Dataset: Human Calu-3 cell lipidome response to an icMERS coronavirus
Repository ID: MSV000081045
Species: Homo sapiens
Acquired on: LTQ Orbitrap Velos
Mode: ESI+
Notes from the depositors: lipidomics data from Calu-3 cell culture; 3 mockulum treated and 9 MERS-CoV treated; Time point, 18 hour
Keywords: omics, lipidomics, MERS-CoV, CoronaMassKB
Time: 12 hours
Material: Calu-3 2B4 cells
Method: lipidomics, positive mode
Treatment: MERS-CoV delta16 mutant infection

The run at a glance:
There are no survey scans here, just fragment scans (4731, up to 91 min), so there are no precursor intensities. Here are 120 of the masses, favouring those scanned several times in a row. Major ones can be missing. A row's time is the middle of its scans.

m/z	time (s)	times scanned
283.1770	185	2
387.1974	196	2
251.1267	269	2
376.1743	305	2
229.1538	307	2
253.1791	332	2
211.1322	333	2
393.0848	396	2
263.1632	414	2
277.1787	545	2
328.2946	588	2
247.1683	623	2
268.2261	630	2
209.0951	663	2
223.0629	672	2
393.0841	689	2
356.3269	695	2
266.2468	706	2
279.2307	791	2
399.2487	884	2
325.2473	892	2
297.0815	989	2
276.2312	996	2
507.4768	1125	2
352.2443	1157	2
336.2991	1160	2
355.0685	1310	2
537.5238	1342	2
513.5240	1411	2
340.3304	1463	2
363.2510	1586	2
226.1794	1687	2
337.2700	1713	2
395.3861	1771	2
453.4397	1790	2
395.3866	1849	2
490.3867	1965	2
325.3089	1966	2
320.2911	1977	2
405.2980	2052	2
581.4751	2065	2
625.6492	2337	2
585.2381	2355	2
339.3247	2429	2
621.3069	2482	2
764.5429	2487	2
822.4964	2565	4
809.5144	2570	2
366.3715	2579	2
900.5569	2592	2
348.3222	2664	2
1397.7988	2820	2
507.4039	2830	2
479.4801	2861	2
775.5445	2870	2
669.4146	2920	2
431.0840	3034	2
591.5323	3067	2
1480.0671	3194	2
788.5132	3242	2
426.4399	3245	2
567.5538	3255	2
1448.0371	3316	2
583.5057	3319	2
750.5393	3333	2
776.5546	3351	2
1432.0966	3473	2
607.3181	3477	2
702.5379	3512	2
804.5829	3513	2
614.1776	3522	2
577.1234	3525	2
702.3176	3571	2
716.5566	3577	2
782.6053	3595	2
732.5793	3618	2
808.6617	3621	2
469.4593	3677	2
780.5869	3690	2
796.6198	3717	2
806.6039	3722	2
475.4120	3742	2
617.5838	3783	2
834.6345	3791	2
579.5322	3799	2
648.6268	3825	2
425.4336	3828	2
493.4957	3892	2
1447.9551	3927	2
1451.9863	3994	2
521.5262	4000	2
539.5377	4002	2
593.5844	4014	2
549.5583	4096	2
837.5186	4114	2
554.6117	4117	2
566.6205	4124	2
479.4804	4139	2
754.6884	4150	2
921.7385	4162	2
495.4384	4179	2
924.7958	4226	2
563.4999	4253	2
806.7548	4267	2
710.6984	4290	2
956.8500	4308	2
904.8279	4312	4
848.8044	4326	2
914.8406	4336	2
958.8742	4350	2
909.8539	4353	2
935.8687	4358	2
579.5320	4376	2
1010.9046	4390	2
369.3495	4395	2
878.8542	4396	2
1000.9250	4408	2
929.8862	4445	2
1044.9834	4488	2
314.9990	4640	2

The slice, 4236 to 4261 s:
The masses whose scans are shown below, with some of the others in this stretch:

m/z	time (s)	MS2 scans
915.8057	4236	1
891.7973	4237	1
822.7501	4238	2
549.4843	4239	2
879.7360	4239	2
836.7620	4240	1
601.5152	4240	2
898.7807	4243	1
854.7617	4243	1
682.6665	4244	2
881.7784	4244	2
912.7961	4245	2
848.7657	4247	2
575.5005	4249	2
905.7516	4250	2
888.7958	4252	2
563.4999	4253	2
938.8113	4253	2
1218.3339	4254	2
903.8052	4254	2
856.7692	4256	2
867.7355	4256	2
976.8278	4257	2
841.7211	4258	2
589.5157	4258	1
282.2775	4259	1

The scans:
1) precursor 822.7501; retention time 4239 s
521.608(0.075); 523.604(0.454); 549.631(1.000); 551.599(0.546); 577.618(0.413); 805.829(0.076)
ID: Ion formula probably C51H100NO6+. A better scan would help confirm this.
Peaks: 549.631 = C39H81+

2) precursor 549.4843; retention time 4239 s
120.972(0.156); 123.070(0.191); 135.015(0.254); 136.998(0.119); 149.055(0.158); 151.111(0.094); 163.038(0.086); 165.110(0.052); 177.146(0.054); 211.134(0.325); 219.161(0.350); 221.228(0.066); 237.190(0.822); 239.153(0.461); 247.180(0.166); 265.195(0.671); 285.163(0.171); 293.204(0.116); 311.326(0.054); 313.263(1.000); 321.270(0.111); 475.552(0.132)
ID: Ion formula C35H65O4+; adduct and structure open. A better scan would help confirm this.

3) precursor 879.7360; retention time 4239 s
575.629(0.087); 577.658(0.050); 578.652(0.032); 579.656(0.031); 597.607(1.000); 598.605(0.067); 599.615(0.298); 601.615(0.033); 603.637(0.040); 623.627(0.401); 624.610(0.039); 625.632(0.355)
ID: Ion formula C55H100NaO6+; adduct and structure open. A better scan would help confirm this.

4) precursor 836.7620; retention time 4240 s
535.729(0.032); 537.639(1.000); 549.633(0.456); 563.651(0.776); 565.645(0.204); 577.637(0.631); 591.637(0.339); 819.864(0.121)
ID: Ion formula probably C52H102NO6+. A better scan would help confirm this.

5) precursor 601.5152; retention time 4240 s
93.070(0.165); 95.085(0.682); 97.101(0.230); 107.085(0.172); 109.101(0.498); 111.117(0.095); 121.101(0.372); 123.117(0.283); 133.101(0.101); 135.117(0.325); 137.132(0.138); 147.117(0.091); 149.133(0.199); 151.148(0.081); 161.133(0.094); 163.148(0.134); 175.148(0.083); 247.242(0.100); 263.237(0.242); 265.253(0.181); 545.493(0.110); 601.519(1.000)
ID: Ion C39H69O4+, likely [M+H-H2O]+ of C39H70O5; structure open.
Peaks: 601.519 = precursor | 545.493 = C36H65O3+ (C3H4O lost) | 265.253 = C18H33O+ | 263.237 = C18H31O+ | 247.242 = C18H31+ | 175.148 = C13H19+ | 163.148 = C12H19+ | 161.133 = C12H17+ | 151.148 = C11H19+ | 149.133 = C11H17+ | 147.117 = C11H15+ | 137.132 = C10H17+ | 135.117 = C10H15+ | 133.101 = C10H13+ | 123.117 = C9H15+ | 121.101 = C9H13+ | 111.117 = C8H15+ | 109.101 = C8H13+ | 107.085 = C8H11+ | 97.101 = C7H13+ | 95.085 = C7H11+ | 93.070 = C7H9+

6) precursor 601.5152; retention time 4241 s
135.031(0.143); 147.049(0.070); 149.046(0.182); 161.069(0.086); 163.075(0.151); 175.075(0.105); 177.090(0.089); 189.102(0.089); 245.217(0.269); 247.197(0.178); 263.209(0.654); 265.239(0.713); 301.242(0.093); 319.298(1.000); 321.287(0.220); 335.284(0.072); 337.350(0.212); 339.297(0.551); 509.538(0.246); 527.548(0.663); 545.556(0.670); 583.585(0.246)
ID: Ion formula probably C39H69O4+.

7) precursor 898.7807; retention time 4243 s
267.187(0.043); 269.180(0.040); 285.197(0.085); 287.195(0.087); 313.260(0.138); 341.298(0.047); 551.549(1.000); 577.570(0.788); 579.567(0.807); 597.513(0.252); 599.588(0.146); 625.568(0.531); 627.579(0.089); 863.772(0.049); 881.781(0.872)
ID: Ion formula probably C57H104NO6+. A better scan would help confirm this.

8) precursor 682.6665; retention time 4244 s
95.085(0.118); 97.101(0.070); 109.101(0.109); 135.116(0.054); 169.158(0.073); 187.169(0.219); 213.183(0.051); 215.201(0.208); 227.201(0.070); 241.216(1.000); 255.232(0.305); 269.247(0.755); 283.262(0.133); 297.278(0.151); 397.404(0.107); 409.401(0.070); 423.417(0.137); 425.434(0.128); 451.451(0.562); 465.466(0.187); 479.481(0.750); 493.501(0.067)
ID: [M+NH4]+ of C43H84O4; a weak lead is 9-hexadecanoyloxyheptacosanoic acid, CCCCCCCCCCCCCCCCCCC(CCCCCCCC(=O)O)OC(=O)CCCCCCCCCCCCCCC or something close to it.
Peaks: 479.481 = C32H63O2+ | 465.466 = C31H61O2+ | 451.451 = C30H59O2+ | 425.434 = C28H57O2+ | 397.404 = C26H53O2+ | 297.278 = C19H37O2+ | 283.262 = C18H35O2+ | 269.247 = C17H33O2+ | 255.232 = C16H31O2+ | 241.216 = C15H29O2+ | 227.201 = C14H27O2+ | 215.201 = C13H27O2+ | 187.169 = C11H23O2+ | 169.158 = C11H21O+ | 135.116 = C10H15+ | 109.101 = C8H13+ | 97.101 = C7H13+ | 95.085 = C7H11+

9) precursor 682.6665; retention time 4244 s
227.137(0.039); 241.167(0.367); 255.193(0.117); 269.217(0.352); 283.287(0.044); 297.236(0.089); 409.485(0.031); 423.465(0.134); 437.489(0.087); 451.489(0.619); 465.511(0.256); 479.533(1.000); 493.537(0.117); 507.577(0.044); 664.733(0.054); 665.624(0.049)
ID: Ion formula probably C43H88NO4+. A better scan would help confirm this.

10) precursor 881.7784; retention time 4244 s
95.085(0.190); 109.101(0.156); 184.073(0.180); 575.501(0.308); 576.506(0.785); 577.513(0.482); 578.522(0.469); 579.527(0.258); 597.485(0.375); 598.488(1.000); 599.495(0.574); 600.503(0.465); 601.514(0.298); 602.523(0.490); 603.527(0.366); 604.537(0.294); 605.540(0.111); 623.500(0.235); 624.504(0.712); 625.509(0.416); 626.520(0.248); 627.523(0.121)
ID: Fragments with one fitting formula: 109.101 C8H13+, 95.085 C7H11+.

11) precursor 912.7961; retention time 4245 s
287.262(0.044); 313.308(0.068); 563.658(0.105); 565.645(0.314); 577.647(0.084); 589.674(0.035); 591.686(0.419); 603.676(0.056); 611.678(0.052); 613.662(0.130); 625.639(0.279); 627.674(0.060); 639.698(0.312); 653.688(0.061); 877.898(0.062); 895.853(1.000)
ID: Ion formula probably C58H106NO6+.

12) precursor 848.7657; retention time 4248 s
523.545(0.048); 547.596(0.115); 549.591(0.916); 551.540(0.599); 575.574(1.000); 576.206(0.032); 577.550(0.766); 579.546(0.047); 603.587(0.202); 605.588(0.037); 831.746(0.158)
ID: Ion formula probably C53H102NO6+.

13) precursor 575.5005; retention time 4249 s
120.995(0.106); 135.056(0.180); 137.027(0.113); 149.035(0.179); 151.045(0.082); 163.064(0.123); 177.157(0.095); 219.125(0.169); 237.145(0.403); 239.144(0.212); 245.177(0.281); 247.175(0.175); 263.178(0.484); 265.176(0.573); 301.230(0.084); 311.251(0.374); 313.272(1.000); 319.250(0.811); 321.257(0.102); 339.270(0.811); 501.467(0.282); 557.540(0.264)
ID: Ion formula probably C37H67O4+.

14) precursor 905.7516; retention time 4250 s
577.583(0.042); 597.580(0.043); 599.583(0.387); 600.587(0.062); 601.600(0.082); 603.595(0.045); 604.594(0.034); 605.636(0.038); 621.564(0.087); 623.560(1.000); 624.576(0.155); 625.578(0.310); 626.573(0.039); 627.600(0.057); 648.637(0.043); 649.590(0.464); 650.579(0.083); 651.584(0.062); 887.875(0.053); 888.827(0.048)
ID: Ion formula probably C57H102NaO6+.
Peaks: 625.578 = C39H77O5+ | 597.580 = C38H77O4+

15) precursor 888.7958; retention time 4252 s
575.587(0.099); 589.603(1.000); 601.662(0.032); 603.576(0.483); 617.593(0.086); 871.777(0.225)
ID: Ion formula probably C56H106NO6+. A better scan would help confirm this.

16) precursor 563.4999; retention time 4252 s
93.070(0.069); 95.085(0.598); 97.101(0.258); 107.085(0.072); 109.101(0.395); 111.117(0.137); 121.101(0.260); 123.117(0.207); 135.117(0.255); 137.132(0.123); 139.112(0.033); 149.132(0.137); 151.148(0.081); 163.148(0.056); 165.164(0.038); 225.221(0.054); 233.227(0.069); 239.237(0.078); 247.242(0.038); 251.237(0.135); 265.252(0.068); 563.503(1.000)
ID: Ion formula probably C36H67O4+.
Peaks: 563.503 = precursor | 265.252 = C18H33O+ | 251.237 = C17H31O+ | 247.242 = C18H31+ | 239.237 = C16H31O+ | 233.227 = C17H29+ | 225.221 = C15H29O+ | 165.164 = C12H21+ | 163.148 = C12H19+ | 151.148 = C11H19+ | 149.132 = C11H17+ | 139.112 = C9H15O+ | 137.132 = C10H17+ | 135.117 = C10H15+ | 123.117 = C9H15+ | 121.101 = C9H13+ | 111.117 = C8H15+ | 109.101 = C8H13+ | 107.085 = C8H11+ | 97.101 = C7H13+ | 95.085 = C7H11+ | 93.070 = C7H9+

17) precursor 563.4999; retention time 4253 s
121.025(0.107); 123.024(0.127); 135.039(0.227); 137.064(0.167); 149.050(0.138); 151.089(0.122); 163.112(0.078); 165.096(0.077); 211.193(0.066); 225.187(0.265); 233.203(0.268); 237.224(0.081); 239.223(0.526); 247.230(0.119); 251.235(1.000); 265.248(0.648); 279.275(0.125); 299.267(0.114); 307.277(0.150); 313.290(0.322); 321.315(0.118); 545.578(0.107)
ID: Ion formula C36H67O4+; adduct and structure open. A better scan would help confirm this.

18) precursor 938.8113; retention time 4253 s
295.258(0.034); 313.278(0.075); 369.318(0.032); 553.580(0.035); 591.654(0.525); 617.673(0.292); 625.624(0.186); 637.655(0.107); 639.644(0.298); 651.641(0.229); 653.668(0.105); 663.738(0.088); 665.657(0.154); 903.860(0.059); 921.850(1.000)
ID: Ion formula probably C60H108NO6+.

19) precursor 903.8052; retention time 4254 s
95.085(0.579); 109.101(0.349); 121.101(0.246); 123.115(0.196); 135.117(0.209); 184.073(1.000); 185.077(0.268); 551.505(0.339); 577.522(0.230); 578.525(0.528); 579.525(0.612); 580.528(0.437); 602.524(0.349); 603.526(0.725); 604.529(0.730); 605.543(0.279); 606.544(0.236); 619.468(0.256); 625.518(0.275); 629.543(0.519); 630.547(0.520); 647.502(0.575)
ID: Fragments with one fitting formula: 135.117 C10H15+, 121.101 C9H13+, 109.101 C8H13+, 95.085 C7H11+.

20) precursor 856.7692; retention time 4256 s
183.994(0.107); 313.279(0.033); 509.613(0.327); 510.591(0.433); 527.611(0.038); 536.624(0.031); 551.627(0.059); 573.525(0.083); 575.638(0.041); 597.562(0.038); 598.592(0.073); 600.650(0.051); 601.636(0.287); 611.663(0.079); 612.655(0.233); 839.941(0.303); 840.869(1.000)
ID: Ion formula probably C55H102NO5+. A better scan would help confirm this.

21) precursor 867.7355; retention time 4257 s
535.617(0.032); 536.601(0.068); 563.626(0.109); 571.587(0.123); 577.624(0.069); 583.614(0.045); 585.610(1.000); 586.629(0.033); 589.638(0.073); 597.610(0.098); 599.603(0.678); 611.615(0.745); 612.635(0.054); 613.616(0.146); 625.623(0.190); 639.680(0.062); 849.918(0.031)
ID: Ion formula C54H100NaO6+; adduct and structure open. A better scan would help confirm this.

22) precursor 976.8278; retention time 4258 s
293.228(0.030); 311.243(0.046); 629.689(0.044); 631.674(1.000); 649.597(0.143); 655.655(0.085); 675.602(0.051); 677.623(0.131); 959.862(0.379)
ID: Ion formula C63H110NO6+; adduct and structure open. Likely class: Glycerolipids.
Peaks: 677.623 = C47H81O2+ | 631.674 = C44H87O+

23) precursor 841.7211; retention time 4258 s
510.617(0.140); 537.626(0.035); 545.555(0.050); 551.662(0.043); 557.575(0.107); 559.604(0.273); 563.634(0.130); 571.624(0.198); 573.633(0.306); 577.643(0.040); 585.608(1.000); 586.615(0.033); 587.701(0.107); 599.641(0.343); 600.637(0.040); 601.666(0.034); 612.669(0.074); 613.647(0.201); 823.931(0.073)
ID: Ion formula C52H98NaO6+; adduct and structure open. A better scan would help confirm this.

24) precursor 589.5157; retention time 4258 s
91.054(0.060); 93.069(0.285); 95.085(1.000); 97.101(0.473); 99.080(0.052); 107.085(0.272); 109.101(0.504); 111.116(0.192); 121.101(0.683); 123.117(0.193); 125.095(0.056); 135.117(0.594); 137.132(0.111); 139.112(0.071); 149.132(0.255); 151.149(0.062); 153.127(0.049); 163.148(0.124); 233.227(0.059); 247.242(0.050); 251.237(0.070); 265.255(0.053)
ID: Ion C38H69O4+, likely [M+H-H2O]+ of C38H70O5; structure open. Likely class: Glycerolipids.
Peaks: 251.237 = C17H31O+ | 247.242 = C18H31+ | 233.227 = C17H29+ | 163.148 = C12H19+ | 153.127 = C10H17O+ | 151.149 = C11H19+ | 149.132 = C11H17+ | 139.112 = C9H15O+ | 137.132 = C10H17+ | 135.117 = C10H15+ | 125.095 = C8H13O+ | 123.117 = C9H15+ | 121.101 = C9H13+ | 111.116 = C8H15+ | 109.101 = C8H13+ | 107.085 = C8H11+ | 99.080 = C6H11O+ | 97.101 = C7H13+ | 95.085 = C7H11+ | 93.069 = C7H9+ | 91.054 = C7H7+

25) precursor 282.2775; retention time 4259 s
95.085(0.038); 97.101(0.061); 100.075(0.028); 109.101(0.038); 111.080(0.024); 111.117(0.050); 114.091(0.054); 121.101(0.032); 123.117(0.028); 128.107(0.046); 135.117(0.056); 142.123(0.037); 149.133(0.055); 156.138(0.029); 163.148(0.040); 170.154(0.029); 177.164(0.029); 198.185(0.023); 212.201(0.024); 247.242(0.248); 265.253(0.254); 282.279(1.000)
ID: Tentatively the lipid FA 18:1 amide (C18H35NO, [M+H]+).
Peaks: 282.279 = precursor | 265.253 = C18H33O+ (NH3 lost) | 247.242 = C18H31+ (H2O + NH3 lost) | 212.201 = C13H26NO+ (C5H10 lost) | 198.185 = C12H24NO+ (C6H12 lost) | 170.154 = C10H20NO+ (C8H16 lost) | 156.138 = C9H18NO+ (C9H18 lost) | 149.133 = C11H17+ | 142.123 = C8H16NO+ (C10H20 lost) | 135.117 = C10H15+ | 128.107 = C7H14NO+ (C11H22 lost) | 123.117 = C9H15+ (C9H21NO lost) | 121.101 = C9H13+ | 114.091 = C6H12NO+ (C12H24 lost) | 111.117 = C8H15+ (C10H21NO lost) | 111.080 = C7H11O+ (C11H25N lost) | 109.101 = C8H13+ (C10H23NO lost) | 100.075 = C5H10NO+ (C13H26 lost) | 97.101 = C7H13+ (C11H23NO lost) | 95.085 = C7H11+ (C11H25NO lost)

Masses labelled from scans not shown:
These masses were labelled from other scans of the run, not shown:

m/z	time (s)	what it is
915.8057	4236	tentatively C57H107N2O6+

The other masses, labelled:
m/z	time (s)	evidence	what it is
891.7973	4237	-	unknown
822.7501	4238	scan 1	tentatively C51H100NO6+
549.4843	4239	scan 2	probably C35H65O4+
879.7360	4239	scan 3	probably C55H100NaO6+
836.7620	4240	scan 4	tentatively C52H102NO6+
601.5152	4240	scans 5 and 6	probably C39H70O5 [M+H-H2O]+
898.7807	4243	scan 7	tentatively C57H104NO6+
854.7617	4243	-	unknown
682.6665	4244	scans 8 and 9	tentatively 9-hexadecanoyloxyheptacosanoic acid or an isomer, C43H84O4 [M+NH4]+
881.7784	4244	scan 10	unknown
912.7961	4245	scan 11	tentatively C58H106NO6+
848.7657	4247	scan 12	tentatively C53H102NO6+
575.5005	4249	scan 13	tentatively C37H67O4+
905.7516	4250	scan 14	tentatively C57H102NaO6+
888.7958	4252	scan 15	tentatively C56H106NO6+
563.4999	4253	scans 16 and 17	tentatively C36H67O4+
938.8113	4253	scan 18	tentatively C60H108NO6+
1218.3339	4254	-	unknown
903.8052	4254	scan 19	unknown
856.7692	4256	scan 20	tentatively C55H102NO5+
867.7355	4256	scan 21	probably C54H100NaO6+
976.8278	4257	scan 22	C63H110NO6+
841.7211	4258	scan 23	probably C52H98NaO6+
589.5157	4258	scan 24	probably C38H70O5 [M+H-H2O]+
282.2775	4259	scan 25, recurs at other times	tentatively FA 18:1 amide, C18H35NO [M+H]+, usually a lab contaminant (perhaps background, or a peak's tail)